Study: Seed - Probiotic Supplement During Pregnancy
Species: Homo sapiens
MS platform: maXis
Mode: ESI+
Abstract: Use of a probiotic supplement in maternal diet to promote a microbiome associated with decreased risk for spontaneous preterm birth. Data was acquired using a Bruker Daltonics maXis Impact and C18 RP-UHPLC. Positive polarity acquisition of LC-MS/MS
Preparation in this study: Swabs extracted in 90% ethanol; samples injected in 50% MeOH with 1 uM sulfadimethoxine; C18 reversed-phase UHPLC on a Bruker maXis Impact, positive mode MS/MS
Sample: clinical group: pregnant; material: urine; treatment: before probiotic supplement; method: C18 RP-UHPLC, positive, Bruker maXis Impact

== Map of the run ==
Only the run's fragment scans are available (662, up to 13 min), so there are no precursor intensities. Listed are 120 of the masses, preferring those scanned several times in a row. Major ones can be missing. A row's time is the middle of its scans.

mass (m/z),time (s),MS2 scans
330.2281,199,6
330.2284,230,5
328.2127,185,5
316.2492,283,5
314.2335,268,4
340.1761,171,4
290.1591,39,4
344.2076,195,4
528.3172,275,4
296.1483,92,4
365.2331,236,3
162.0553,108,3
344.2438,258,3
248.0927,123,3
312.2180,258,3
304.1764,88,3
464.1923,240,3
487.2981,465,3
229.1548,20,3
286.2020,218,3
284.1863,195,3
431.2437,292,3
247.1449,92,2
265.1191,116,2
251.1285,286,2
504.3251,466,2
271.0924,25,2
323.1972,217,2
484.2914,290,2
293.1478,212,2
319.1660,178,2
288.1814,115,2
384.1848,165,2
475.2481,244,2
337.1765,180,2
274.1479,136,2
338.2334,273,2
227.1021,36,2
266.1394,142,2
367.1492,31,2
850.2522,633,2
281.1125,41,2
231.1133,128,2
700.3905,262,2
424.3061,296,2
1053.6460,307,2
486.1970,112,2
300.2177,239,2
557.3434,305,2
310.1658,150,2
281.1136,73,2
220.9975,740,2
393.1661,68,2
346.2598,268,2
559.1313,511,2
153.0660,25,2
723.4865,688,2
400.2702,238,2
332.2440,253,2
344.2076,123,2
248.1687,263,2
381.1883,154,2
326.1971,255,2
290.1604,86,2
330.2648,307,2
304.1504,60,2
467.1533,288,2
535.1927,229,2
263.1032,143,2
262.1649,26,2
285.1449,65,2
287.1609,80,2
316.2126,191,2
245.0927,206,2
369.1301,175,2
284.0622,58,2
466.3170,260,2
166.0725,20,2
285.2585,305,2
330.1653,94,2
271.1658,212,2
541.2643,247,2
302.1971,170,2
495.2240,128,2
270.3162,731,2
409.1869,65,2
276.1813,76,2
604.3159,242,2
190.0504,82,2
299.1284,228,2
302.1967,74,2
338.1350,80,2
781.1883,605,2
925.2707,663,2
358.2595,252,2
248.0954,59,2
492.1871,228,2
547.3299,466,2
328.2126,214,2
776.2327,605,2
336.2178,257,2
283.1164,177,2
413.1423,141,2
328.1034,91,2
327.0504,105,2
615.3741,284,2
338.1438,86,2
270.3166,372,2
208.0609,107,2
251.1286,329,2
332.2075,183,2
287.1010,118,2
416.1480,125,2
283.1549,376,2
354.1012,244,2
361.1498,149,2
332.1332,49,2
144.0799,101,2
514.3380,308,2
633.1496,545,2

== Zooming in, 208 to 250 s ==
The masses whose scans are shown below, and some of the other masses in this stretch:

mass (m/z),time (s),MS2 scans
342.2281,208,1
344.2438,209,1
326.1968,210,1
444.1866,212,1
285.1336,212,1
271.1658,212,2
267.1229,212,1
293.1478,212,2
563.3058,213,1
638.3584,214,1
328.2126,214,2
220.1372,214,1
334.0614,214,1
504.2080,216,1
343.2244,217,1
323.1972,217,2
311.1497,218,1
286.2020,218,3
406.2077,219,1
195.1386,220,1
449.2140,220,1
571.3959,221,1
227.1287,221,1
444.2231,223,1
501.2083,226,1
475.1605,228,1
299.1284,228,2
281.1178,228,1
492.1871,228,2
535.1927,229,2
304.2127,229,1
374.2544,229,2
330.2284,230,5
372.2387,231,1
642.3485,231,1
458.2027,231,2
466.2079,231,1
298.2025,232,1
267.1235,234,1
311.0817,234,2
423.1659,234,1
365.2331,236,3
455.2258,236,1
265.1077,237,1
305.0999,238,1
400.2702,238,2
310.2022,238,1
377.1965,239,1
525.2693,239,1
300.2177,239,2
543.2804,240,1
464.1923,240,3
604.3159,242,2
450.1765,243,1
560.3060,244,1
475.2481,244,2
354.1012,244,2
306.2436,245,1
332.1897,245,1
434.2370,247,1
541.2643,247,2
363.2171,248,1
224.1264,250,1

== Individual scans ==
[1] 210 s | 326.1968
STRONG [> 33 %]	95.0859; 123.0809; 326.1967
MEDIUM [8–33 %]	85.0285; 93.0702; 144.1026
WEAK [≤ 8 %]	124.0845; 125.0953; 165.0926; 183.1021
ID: Ion formula probably C17H28NO5+. The call may need more than this one scan.
Annotated peaks: m/z 326.1967 C17H28NO5+ (precursor); m/z 183.1021 C10H15O3+; m/z 144.1026 C7H14NO2+; m/z 123.0809 C8H11O+; m/z 95.0859 C7H11+; m/z 93.0702 C7H9+; m/z 85.0285 C4H5O2+

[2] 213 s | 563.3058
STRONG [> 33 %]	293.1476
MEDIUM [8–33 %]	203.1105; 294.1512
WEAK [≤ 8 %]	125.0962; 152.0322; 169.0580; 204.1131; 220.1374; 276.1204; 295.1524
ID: Ion formula probably C26H44N4NaO8+.
Annotated peaks: m/z 125.0962 C8H13O+

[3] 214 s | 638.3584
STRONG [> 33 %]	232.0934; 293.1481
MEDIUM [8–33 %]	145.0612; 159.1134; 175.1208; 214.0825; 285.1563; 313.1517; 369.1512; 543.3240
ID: Small ions: 159.1134 C7H15N2O2+, 145.0612 C5H9N2O3+.

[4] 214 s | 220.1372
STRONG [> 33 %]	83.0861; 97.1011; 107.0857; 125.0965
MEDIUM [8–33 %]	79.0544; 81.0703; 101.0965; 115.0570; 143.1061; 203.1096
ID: Ion formula probably C10H22NO2S+. The call may need more than this one scan.
Annotated peaks: m/z 143.1061 C8H15O2+ (loss of C2H7NS); m/z 125.0965 C8H13O+; m/z 115.0570 C6H11S+; m/z 107.0857 C8H11+; m/z 101.0965 C6H13O+; m/z 97.1011 C7H13+; m/z 83.0861 C6H11+; m/z 81.0703 C6H9+; m/z 79.0544 C6H7+

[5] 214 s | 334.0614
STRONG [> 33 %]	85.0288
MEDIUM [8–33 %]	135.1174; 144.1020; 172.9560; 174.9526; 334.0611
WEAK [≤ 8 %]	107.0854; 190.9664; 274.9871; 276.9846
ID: Ion C14H18Cl2NO4+, likely [M+H]+ of C14H17Cl2NO4; structure open. Class: Benzene and substituted derivatives.
Annotated peaks: m/z 334.0611 C14H18Cl2NO4+ (precursor); m/z 274.9871 C11H9Cl2O4+ (loss of C3H9N); m/z 190.9664 C7H5Cl2O2+; m/z 172.9560 C7H3Cl2O+; m/z 144.1020 C7H14NO2+; m/z 135.1174 C10H15+; m/z 85.0288 C4H5O2+

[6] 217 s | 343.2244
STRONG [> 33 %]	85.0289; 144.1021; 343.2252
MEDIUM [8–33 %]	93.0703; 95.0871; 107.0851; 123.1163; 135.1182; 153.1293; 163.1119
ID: Ion C17H31N2O5+, likely [M+H]+ of C17H30N2O5; structure open. This scan alone may not settle the call.
Annotated peaks: m/z 343.2252 C17H31N2O5+ (precursor); m/z 163.1119 C11H15O+; m/z 144.1021 C7H14NO2+; m/z 135.1182 C10H15+; m/z 123.1163 C9H15+; m/z 107.0851 C8H11+; m/z 93.0703 C7H9+; m/z 85.0289 C4H5O2+

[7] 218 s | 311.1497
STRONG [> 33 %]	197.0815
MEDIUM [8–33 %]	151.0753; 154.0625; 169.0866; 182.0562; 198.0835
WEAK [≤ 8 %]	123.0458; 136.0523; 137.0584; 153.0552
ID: Ion C16H23O6+, likely [M+H]+ of C16H22O6; structure open.
Annotated peaks: m/z 197.0815 C10H13O4+; m/z 169.0866 C9H13O3+; m/z 154.0625 C8H10O3+•; m/z 153.0552 C8H9O3+; m/z 151.0753 C9H11O2+
Candidates for C16H22O6 [M+H]+, with the chance of each: COC1=C(OC)C(=O)C(CCC(C)CCC(=O)O)=C(C)C1=O (23%); COc1c(O)c(C)c2c(c1OC)OC(C)(CCC(=O)O)CC2 (14%); not listed (63%)

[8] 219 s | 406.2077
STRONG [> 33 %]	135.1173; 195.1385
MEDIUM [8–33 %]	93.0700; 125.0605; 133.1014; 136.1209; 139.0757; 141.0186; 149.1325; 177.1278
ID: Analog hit: 2-[2-[(Z)-pent-2-enyl]-3-[3,4,5-trihydroxy-6-(hydroxymethyl)oxan-2-yl]oxycyclopentyl]acetic acid | CCC=CCC1C(CC(=O)O)CCC1OC1OC(CO)C(O)C(O)C1O | [M+NH4]+ | delta +13.9793 | +O -H2. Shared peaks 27, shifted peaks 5. Ion C18H32NO9+, neutral C18H28O9. Likely change: CH2 oxidized to a carbonyl. The formula is firmer than the structure.
Annotated peaks: m/z 195.1385 C12H19O2+; m/z 177.1278 C12H17O+; m/z 149.1325 C11H17+; m/z 141.0186 C6H5O4+; m/z 139.0757 C8H11O2+; m/z 135.1173 C10H15+; m/z 133.1014 C10H13+; m/z 125.0605 C7H9O2+; m/z 93.0700 C7H9+

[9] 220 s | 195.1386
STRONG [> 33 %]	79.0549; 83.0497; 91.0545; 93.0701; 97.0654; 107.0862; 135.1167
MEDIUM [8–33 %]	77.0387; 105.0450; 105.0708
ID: Composition C12H19O2+; not identified further.
Annotated peaks: m/z 135.1167 C10H15+ (loss of C2H4O2); m/z 107.0862 C8H11+ (loss of C4H8O2); m/z 105.0708 C8H9+ (loss of C4H10O2); m/z 97.0654 C6H9O+ (loss of C6H10O); m/z 93.0701 C7H9+; m/z 91.0545 C7H7+; m/z 83.0497 C5H7O+; m/z 79.0549 C6H7+; m/z 77.0387 C6H5+

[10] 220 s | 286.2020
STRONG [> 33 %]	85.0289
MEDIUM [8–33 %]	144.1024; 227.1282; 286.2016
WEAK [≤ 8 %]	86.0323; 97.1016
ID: Composition C15H28NO4+; not identified further. Class: Fatty Acyls.
Annotated peaks: m/z 286.2016 C15H28NO4+ (precursor); m/z 227.1282 C12H19O4+ (loss of C3H9N); m/z 144.1024 C7H14NO2+; m/z 85.0289 C4H5O2+

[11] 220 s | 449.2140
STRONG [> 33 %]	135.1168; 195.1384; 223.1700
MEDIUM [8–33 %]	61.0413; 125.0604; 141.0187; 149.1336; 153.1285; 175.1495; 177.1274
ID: Small ions: 153.1285 C10H17O+, 149.1336 C11H17+, 141.0187 C6H5O4+, 135.1168 C10H15+, 125.0604 C7H9O2+.

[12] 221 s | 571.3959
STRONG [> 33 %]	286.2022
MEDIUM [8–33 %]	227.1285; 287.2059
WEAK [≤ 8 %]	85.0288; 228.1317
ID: Composition C30H55N2O8+; not identified further. Class: Fatty Acyls.
Annotated peaks: m/z 286.2022 C15H28NO4+; m/z 227.1285 C12H19O4+; m/z 85.0288 C4H5O2+

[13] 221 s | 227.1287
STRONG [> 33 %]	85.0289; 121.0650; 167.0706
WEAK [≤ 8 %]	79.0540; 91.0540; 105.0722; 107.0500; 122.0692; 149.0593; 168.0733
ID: Composition C12H19O4+; not identified further. Possibly formed in the source.
Annotated peaks: m/z 167.0706 C9H11O3+ (loss of C3H8O); m/z 121.0650 C8H9O+; m/z 85.0289 C4H5O2+

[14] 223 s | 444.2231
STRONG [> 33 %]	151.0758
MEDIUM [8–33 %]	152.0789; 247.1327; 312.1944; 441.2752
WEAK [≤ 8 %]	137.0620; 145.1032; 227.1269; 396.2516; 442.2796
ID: Ion C21H34NO9+, likely [M+NH4]+ of C21H30O9; structure open.
Annotated peaks: m/z 312.1944 C17H28O5+•; m/z 247.1327 C15H19O3+; m/z 151.0758 C9H11O2+
Candidates for C21H30O9 [M+NH4]+, with the chance of each: gamma-CEHC Glc, Cc1c(OC2OC(CO)C(O)C(O)C2O)cc2c(c1C)OC(C)(CCC(=O)O)CC2 (37%); not listed (63%)

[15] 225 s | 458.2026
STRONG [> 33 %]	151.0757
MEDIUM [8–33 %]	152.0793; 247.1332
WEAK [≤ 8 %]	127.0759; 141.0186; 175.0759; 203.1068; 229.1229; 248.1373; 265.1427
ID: Ion C21H32NO10+, likely [M+NH4]+ of C21H28O10; structure open. Class: Organooxygen compounds.
Annotated peaks: m/z 247.1332 C15H19O3+; m/z 151.0757 C9H11O2+; m/z 141.0186 C6H5O4+
Candidates for C21H28O10 [M+NH4]+, with the chance of each: gamma-CEHC glucuronide, Cc1c(OC2OC(C(=O)O)C(O)C(O)C2O)cc2c(c1C)OC(C)(CCC(=O)O)CC2 (45%); not listed (55%)

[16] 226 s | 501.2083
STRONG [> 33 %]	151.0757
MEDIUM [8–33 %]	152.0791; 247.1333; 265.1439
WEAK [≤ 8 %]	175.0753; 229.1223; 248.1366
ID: Ranked ion formulas (unconfirmed): C22H33N2O11+, score 0.49.

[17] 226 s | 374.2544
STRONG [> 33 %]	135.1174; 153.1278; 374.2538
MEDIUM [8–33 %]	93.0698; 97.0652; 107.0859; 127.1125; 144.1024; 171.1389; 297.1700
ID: Ion C19H36NO6+, likely [M+H]+ of C19H35NO6; structure open.
Annotated peaks: m/z 374.2538 C19H36NO6+ (precursor); m/z 297.1700 C16H25O5+; m/z 171.1389 C10H19O2+; m/z 153.1278 C10H17O+; m/z 144.1024 C7H14NO2+; m/z 135.1174 C10H15+; m/z 127.1125 C8H15O+; m/z 107.0859 C8H11+; m/z 97.0652 C6H9O+; m/z 93.0698 C7H9+
Candidates for C19H35NO6 [M+H]+, with the chance of each: CCCCCC(O)C1CCC(CC(=O)OC(CC(=O)[O-])C[N+](C)(C)C)O1 (in silico) (12%); not listed (88%)

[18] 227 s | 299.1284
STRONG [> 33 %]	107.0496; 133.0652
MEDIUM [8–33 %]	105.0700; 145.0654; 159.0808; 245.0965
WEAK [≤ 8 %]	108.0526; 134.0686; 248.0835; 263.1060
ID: Neutral formula C18H18O4 ([M+H]+); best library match Enterolactone, SMILES c1(O)cccc(CC2C(=O)OCC2Cc2cccc(O)c2)c1.
Annotated peaks: m/z 245.0965 C18H13O+ (loss of 3 H2O); m/z 159.0808 C11H11O+; m/z 145.0654 C10H9O+; m/z 133.0652 C9H9O+; m/z 107.0496 C7H7O+ (piece *Cc1cccc(O)c1); m/z 105.0700 C8H9+

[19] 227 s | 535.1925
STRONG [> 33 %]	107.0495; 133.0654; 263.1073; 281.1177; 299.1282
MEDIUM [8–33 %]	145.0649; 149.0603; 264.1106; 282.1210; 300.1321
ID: Small ions: 107.0495 C7H7O+. Ranked ion formulas (unconfirmed): C25H31N2O11+, score 0.23.

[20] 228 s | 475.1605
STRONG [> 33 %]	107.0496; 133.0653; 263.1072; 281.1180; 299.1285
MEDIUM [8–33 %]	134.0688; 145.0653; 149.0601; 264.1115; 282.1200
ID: Ion C24H27O10+, likely [M+H]+ of C24H26O10; structure open.
Annotated peaks: m/z 299.1285 C18H19O4+; m/z 281.1180 C18H17O3+; m/z 263.1072 C18H15O2+; m/z 149.0601 C9H9O2+; m/z 145.0653 C10H9O+; m/z 133.0653 C9H9O+; m/z 107.0496 C7H7O+
Candidates for C24H26O10 [M+H]+, with the chance of each: Enterolactone 3''-glucuronide, O=C1OCC(Cc2cccc(OC3OC(C(=O)O)C(O)C(O)C3O)c2)C1Cc1cccc(O)c1 (36%); Enterolactone 3'-glucuronide, O=C1OCC(Cc2cccc(O)c2)C1Cc1cccc(OC2OC(C(=O)O)C(O)C(O)C2O)c1 (32%); not listed (32%)

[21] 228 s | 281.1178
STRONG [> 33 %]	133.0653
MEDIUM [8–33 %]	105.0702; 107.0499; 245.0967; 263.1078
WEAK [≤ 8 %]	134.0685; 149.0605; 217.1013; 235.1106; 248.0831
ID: Composition C18H17O3+; not identified further. Class: Furanoid lignans.
Annotated peaks: m/z 263.1078 C18H15O2+ (loss of H2O); m/z 245.0967 C18H13O+ (loss of 2 H2O); m/z 217.1013 C17H13+ (loss of CH2O2 + H2O); m/z 149.0605 C9H9O2+; m/z 133.0653 C9H9O+; m/z 107.0499 C7H7O+; m/z 105.0702 C8H9+

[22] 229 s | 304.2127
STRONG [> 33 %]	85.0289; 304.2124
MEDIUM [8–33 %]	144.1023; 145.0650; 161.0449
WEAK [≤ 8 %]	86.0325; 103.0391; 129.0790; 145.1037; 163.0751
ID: [M+H]+ of CAR 8:0;O, C15H29NO5 (rule-based lipid annotation). The places of the oxygens and of any double bond are not determined.
Annotated peaks: m/z 304.2124 C15H30NO5+ (precursor); m/z 163.0751 C10H11O2+; m/z 161.0449 C6H9O5+; m/z 145.0650 C10H9O+; m/z 144.1023 C7H14NO2+; m/z 85.0289 C4H5O2+

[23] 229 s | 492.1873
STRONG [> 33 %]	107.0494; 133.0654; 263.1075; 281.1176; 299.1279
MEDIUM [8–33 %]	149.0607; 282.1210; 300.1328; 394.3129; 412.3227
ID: Comes out with scan 20, and together they fit one molecule, C24H26O10, as [M+H]+ there and [M+NH4]+ here. [M+NH4]+ of C24H26O10; a weak lead is Enterolactone 3''-glucuronide, O=C1OCC(Cc2cccc(OC3OC(C(=O)O)C(O)C(O)C3O)c2)C1Cc1cccc(O)c1 or something close to it. Class: Lignan glycosides.
Annotated peaks: m/z 299.1279 C18H19O4+; m/z 281.1176 C18H17O3+; m/z 263.1075 C18H15O2+; m/z 149.0607 C9H9O2+; m/z 133.0654 C9H9O+; m/z 107.0494 C7H7O+
Candidates for C24H26O10 [M+NH4]+, with the chance of each: Enterolactone 3''-glucuronide, O=C1OCC(Cc2cccc(OC3OC(C(=O)O)C(O)C(O)C3O)c2)C1Cc1cccc(O)c1 (26%); Enterolactone 3'-glucuronide, O=C1OCC(Cc2cccc(O)c2)C1Cc1cccc(OC2OC(C(=O)O)C(O)C(O)C2O)c1 (24%); not listed (50%)

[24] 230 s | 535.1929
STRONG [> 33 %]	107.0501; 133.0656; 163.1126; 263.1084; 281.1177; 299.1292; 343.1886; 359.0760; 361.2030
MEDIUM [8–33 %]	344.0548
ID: Small ions: 163.1126 C11H15O+, 107.0501 C7H7O+.

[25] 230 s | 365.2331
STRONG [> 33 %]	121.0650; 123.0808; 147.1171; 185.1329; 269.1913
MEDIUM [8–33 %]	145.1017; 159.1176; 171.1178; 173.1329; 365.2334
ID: Small ions: 173.1329 C13H17+, 171.1178 C13H15+, 159.1176 C12H15+, 147.1171 C11H15+, 145.1017 C11H13+, 123.0808 C8H11O+, 121.0650 C8H9O+.

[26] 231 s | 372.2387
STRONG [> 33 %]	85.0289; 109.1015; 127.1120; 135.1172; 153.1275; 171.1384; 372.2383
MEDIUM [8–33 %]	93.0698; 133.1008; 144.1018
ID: [M+H]+ of CAR 12:2;O2, C19H33NO6 (rule-based lipid annotation).
Annotated peaks: m/z 171.1384 C10H19O2+; m/z 153.1275 C10H17O+; m/z 144.1018 C7H14NO2+; m/z 135.1172 C10H15+; m/z 133.1008 C10H13+; m/z 127.1120 C8H15O+; m/z 109.1015 C8H13+; m/z 93.0698 C7H9+; m/z 85.0289 C4H5O2+

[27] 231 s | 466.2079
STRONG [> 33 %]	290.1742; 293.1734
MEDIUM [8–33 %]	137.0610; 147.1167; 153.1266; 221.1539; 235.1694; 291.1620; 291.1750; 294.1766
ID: Composition C23H32NO9+; not identified further. This scan alone may not settle the call.

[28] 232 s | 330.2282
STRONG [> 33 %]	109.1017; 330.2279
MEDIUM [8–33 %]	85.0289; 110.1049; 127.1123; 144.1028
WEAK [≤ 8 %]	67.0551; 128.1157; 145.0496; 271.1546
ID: Ion C17H32NO5+, likely [M+H]+ of C17H31NO5; structure open.
Annotated peaks: m/z 330.2279 C17H32NO5+ (precursor); m/z 271.1546 C14H23O5+ (loss of C3H9N); m/z 144.1028 C7H14NO2+; m/z 127.1123 C8H15O+; m/z 109.1017 C8H13+; m/z 85.0289 C4H5O2+; m/z 67.0551 C5H7+

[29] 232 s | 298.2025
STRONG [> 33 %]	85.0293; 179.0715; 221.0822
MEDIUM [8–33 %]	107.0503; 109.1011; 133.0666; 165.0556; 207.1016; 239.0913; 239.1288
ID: Lipid: CAR 9:2 (C16H27NO4, [M+H]+). Double-bond position and branching are not determined.
Annotated peaks: m/z 239.1288 C13H19O4+ (loss of C3H9N); m/z 109.1011 C8H13+; m/z 107.0503 C7H7O+; m/z 85.0293 C4H5O2+

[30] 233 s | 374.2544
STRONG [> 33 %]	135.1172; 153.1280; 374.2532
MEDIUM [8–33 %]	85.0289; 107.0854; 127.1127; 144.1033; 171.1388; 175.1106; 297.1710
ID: Ion formula probably C19H36NO6+.
Annotated peaks: m/z 374.2532 C19H36NO6+ (precursor); m/z 297.1710 C16H25O5+; m/z 171.1388 C10H19O2+; m/z 153.1280 C10H17O+; m/z 135.1172 C10H15+; m/z 127.1127 C8H15O+; m/z 107.0854 C8H11+; m/z 85.0289 C4H5O2+

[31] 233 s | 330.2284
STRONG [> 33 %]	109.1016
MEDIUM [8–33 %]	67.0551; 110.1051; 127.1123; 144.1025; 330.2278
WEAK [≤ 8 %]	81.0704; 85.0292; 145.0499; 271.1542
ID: Ion C17H32NO5+, likely [M+H]+ of C17H31NO5; structure open.
Annotated peaks: m/z 330.2278 C17H32NO5+ (precursor); m/z 271.1542 C14H23O5+ (loss of C3H9N); m/z 144.1025 C7H14NO2+; m/z 127.1123 C8H15O+; m/z 109.1016 C8H13+; m/z 85.0292 C4H5O2+; m/z 67.0551 C5H7+

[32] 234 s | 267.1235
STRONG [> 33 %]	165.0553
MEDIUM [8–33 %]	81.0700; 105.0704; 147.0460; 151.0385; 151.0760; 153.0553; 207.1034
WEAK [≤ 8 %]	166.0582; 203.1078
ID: Composition C14H19O5+; not identified further.
Annotated peaks: m/z 203.1078 C13H15O2+ (loss of CH2O2 + H2O); m/z 165.0553 C9H9O3+; m/z 153.0553 C8H9O3+; m/z 151.0760 C9H11O2+; m/z 151.0385 C8H7O3+; m/z 105.0704 C8H9+; m/z 81.0700 C6H9+

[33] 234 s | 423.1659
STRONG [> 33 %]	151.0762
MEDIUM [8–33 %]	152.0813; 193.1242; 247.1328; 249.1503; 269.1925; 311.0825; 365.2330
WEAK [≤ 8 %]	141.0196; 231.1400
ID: Composition C21H27O9+; not identified further.
Annotated peaks: m/z 249.1503 C15H21O3+; m/z 247.1328 C15H19O3+; m/z 151.0762 C9H11O2+; m/z 141.0196 C6H5O4+

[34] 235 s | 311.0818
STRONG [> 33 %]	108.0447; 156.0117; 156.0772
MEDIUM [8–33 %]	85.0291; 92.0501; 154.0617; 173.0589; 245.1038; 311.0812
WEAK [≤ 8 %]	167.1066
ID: Likely Sulfadimethoxine, COc1cc(NS(=O)(=O)c2ccc(N)cc2)nc(OC)n1 (C12H14N4O4S, [M+H]+). Class: Benzene and substituted derivatives.
Annotated peaks: m/z 311.0812 C12H15N4O4S+ (precursor); m/z 245.1038 C12H13N4O2+ (loss of H2O2S); m/z 173.0589 C9H7N3O+•; m/z 167.1066 C10H15O2+; m/z 156.0772 C6H10N3O2+ (piece *Nc1cc(OC)nc(OC)n1); m/z 156.0117 C6H6NO2S+ (piece *S(=O)(=O)c1ccc(N)cc1); m/z 154.0617 C6H8N3O2+ (piece *Nc1cc(OC)nc(OC)n1); m/z 108.0447 C6H6NO+; m/z 92.0501 C6H6N+ (piece *c1ccc(N)cc1); m/z 85.0291 C4H5O2+
Candidates for C12H14N4O4S [M+H]+, with the chance of each: Sulfadimethoxine, COc1cc(NS(=O)(=O)c2ccc(N)cc2)nc(OC)n1 (78%); sulphamoprine, COc1cc(OC)nc(NS(=O)(=O)c2ccc(N)cc2)n1 (9%); Sulfadoxine, COc1ncnc(NS(=O)(=O)c2ccc(N)cc2)c1OC (5%); not listed (8%)

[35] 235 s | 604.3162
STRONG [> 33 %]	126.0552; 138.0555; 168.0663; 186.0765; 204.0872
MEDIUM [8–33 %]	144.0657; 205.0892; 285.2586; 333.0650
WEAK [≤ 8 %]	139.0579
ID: Small ions: 168.0663 C8H10NO3+, 144.0657 C6H10NO3+, 138.0555 C7H8NO2+, 126.0552 C6H8NO2+. Ranked ion formulas (unconfirmed): C29H50NO10S+, score 0.43.

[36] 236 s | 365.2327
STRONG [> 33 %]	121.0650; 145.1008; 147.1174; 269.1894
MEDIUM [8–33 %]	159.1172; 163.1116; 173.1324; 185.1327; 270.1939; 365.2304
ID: Ion C21H33O5+, likely [M+H]+ of C21H32O5; structure open. Class: Steroids and steroid derivatives.
Annotated peaks: m/z 365.2304 C21H33O5+ (precursor); m/z 185.1327 C14H17+; m/z 173.1324 C13H17+; m/z 163.1116 C11H15O+; m/z 159.1172 C12H15+; m/z 147.1174 C11H15+; m/z 145.1008 C11H13+; m/z 121.0650 C8H9O+
Candidates for C21H32O5 [M+H]+, with the chance of each: 20alpha-Dihydrocortisol, CC12CCC(=O)C=C1CCC1C2C(O)CC2(C)C1CCC2(O)C(O)CO (46%); CC12C(=CC(=O)CC1O)CCC1C2CCC2(C)C1CCC2(O)C(O)CO (8%); not listed (46%)

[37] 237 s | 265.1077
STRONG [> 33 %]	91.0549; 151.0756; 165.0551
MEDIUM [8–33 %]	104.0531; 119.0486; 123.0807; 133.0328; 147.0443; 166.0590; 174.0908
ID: Composition C14H17O5+; not identified further.
Annotated peaks: m/z 165.0551 C9H9O3+; m/z 151.0756 C9H11O2+; m/z 147.0443 C9H7O2+; m/z 123.0807 C8H11O+; m/z 119.0486 C8H7O+; m/z 91.0549 C7H7+

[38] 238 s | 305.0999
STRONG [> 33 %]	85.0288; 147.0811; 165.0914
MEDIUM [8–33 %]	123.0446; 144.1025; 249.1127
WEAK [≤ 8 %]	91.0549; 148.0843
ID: Small ions: 144.1025 C7H14NO2+, 123.0446 C7H7O2+, 85.0288 C4H5O2+. Ranked ion formulas (unconfirmed): C14H18NaO6+, score 0.13.

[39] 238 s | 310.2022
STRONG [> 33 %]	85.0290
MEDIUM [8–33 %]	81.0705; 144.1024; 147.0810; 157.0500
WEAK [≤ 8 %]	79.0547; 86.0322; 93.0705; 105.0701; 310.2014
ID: [M+H]+ of CAR 10:3, C17H27NO4 (rule-based lipid annotation).
Annotated peaks: m/z 310.2014 C17H28NO4+ (precursor); m/z 157.0500 C7H9O4+; m/z 147.0810 C10H11O+; m/z 144.1024 C7H14NO2+; m/z 105.0701 C8H9+; m/z 93.0705 C7H9+; m/z 85.0290 C4H5O2+; m/z 81.0705 C6H9+; m/z 79.0547 C6H7+

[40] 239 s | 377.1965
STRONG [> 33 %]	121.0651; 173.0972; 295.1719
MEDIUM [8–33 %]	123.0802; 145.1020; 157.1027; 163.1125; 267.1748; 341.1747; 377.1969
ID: Ion C21H29O6+, likely [M+H]+ of C21H28O6; structure open. Class: Steroids and steroid derivatives.
Annotated peaks: m/z 377.1969 C21H29O6+ (precursor); m/z 341.1747 C21H25O4+ (loss of 2 H2O); m/z 267.1748 C19H23O+; m/z 173.0972 C12H13O+; m/z 163.1125 C11H15O+; m/z 145.1020 C11H13+; m/z 123.0802 C8H11O+; m/z 121.0651 C8H9O+
Candidates for C21H28O6 [M+H]+, with the chance of each: CC12CCC(=O)C=C1CCC1C2C(O)CC2(C)C1CCC2(O)C(=O)C(=O)O (in silico) (6%); CC12CC(C=O)C(=O)C=C1CCC1C2C(O)CC2(C)C1CCC2(O)C(=O)O (5%); not listed (89%)

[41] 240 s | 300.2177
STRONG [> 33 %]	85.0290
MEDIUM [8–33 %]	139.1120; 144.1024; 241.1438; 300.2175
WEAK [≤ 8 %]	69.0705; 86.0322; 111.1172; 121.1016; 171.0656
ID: Level 3: CAR 9:1 | C16H29NO4 | [M+H]+. Double-bond position and branching are not determined.
Annotated peaks: m/z 300.2175 C16H30NO4+ (precursor); m/z 241.1438 C13H21O4+ (loss of C3H9N); m/z 171.0656 C8H11O4+; m/z 144.1024 C7H14NO2+; m/z 139.1120 C9H15O+; m/z 111.1172 C8H15+; m/z 85.0290 C4H5O2+; m/z 69.0705 C5H9+

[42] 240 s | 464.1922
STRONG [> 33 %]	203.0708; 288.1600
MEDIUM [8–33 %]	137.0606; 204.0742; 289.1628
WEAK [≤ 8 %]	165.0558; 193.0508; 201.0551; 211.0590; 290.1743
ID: Ion C23H30NO9+, likely [M+H]+ of C23H29NO9; structure open. Class: Organooxygen compounds.
Annotated peaks: m/z 288.1600 C17H22NO3+; m/z 203.0708 C12H11O3+; m/z 201.0551 C12H9O3+; m/z 193.0508 C10H9O4+; m/z 165.0558 C9H9O3+; m/z 137.0606 C8H9O2+
Candidates for C23H29NO9 [M+H]+, with the chance of each: COc1cc(C=CC=CC(=O)N2CCCCC2)ccc1OC1OC(C(=O)O)C(O)C(O)C1O (in silico) (20%); not listed (80%)

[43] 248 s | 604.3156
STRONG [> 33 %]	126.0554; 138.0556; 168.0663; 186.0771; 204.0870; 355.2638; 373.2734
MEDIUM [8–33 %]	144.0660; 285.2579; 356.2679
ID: Ion formula probably C32H46NO10+. The call may need more than this one scan.
Annotated peaks: m/z 373.2734 C24H37O3+; m/z 355.2638 C24H35O2+; m/z 285.2579 C21H33+; m/z 204.0870 C8H14NO5+; m/z 186.0771 C8H12NO4+; m/z 168.0663 C8H10NO3+

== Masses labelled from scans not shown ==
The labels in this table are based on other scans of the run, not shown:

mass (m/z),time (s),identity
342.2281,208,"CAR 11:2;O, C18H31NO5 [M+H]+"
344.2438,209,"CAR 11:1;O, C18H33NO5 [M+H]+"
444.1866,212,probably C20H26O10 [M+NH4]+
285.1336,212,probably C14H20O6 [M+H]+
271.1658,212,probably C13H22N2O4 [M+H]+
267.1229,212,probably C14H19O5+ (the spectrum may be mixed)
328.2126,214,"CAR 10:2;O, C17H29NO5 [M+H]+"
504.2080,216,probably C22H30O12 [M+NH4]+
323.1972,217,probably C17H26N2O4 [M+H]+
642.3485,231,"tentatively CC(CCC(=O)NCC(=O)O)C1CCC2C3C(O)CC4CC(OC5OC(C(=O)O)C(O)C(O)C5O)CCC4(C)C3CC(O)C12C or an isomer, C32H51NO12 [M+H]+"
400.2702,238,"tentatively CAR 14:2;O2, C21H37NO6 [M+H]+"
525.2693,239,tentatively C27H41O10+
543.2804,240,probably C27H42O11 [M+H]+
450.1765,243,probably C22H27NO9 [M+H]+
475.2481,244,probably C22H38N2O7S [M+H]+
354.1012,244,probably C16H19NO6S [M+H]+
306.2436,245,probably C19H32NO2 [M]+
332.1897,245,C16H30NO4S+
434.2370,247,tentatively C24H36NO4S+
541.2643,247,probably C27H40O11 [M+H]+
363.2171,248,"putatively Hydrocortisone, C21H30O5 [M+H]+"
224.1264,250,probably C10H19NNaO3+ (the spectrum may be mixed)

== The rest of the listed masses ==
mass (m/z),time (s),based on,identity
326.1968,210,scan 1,tentatively C17H28NO5+
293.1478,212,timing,probably [M+Na]+ of the molecule that gives 271.1658 (C13H22N2O4)
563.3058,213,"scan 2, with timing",probably [2M+Na]+ of the molecule that gives 271.1658 (C13H22N2O4)
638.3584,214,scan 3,unlabelled
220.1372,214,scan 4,tentatively C10H22NO2S+
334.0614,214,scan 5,probably C14H17Cl2NO4 [M+H]+
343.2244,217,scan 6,probably C17H30N2O5 [M+H]+
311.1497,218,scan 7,probably C16H22O6 [M+H]+
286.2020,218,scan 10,C15H28NO4+
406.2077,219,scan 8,probably C18H28O9 [M+NH4]+
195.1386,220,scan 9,C12H19O2+
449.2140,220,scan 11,unlabelled
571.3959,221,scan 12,C30H55N2O8+
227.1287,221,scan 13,C12H19O4+
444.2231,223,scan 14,probably C21H30O9 [M+NH4]+
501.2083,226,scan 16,unlabelled
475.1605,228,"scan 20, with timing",probably [M+H]+ of the molecule that gives 492.1871 (tentatively Enterolactone 3''-glucuronide or an isomer)
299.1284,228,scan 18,"putatively Enterolactone, C18H18O4 [M+H]+"
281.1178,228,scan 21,C18H17O3+
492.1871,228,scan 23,"tentatively Enterolactone 3''-glucuronide or an isomer, C24H26O10 [M+NH4]+"
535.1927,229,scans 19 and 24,unlabelled
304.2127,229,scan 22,"CAR 8:0;O, C15H29NO5 [M+H]+"
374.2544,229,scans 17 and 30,probably C19H35NO6 [M+H]+
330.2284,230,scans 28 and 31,probably C17H31NO5 [M+H]+
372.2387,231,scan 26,"CAR 12:2;O2, C19H33NO6 [M+H]+"
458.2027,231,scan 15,probably C21H28O10 [M+NH4]+
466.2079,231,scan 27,probably C23H32NO9+
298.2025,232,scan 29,"CAR 9:2, C16H27NO4 [M+H]+"
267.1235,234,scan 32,C14H19O5+
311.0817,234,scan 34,"likely Sulfadimethoxine, C12H14N4O4S [M+H]+, often an added standard"
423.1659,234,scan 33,C21H27O9+
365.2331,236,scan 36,probably C21H32O5 [M+H]+
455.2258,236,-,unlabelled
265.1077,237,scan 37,C14H17O5+
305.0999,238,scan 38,unlabelled
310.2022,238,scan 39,"CAR 10:3, C17H27NO4 [M+H]+"
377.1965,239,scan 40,probably C21H28O6 [M+H]+
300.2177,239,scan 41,"CAR 9:1, C16H29NO4 [M+H]+"
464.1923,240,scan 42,probably C23H29NO9 [M+H]+
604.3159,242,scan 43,tentatively C32H46NO10+
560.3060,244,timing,probably [M+NH4]+ of the molecule that gives 543.2804 (C27H42O11)

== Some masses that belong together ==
- At 212 s, 3 masses probably come from one molecule, C13H22N2O4: 271.1658 [M+H]+, 293.1478 [M+Na]+ and 563.3058 [2M+Na]+.
- At 228 s, 2 masses probably come from one molecule, tentatively Enterolactone 3''-glucuronide or an isomer (C24H26O10): 492.1871 [M+NH4]+ and 475.1605 [M+H]+.
- At 240 s, 2 masses probably come from one molecule, C27H42O11: 543.2804 [M+H]+ and 560.3060 [M+NH4]+.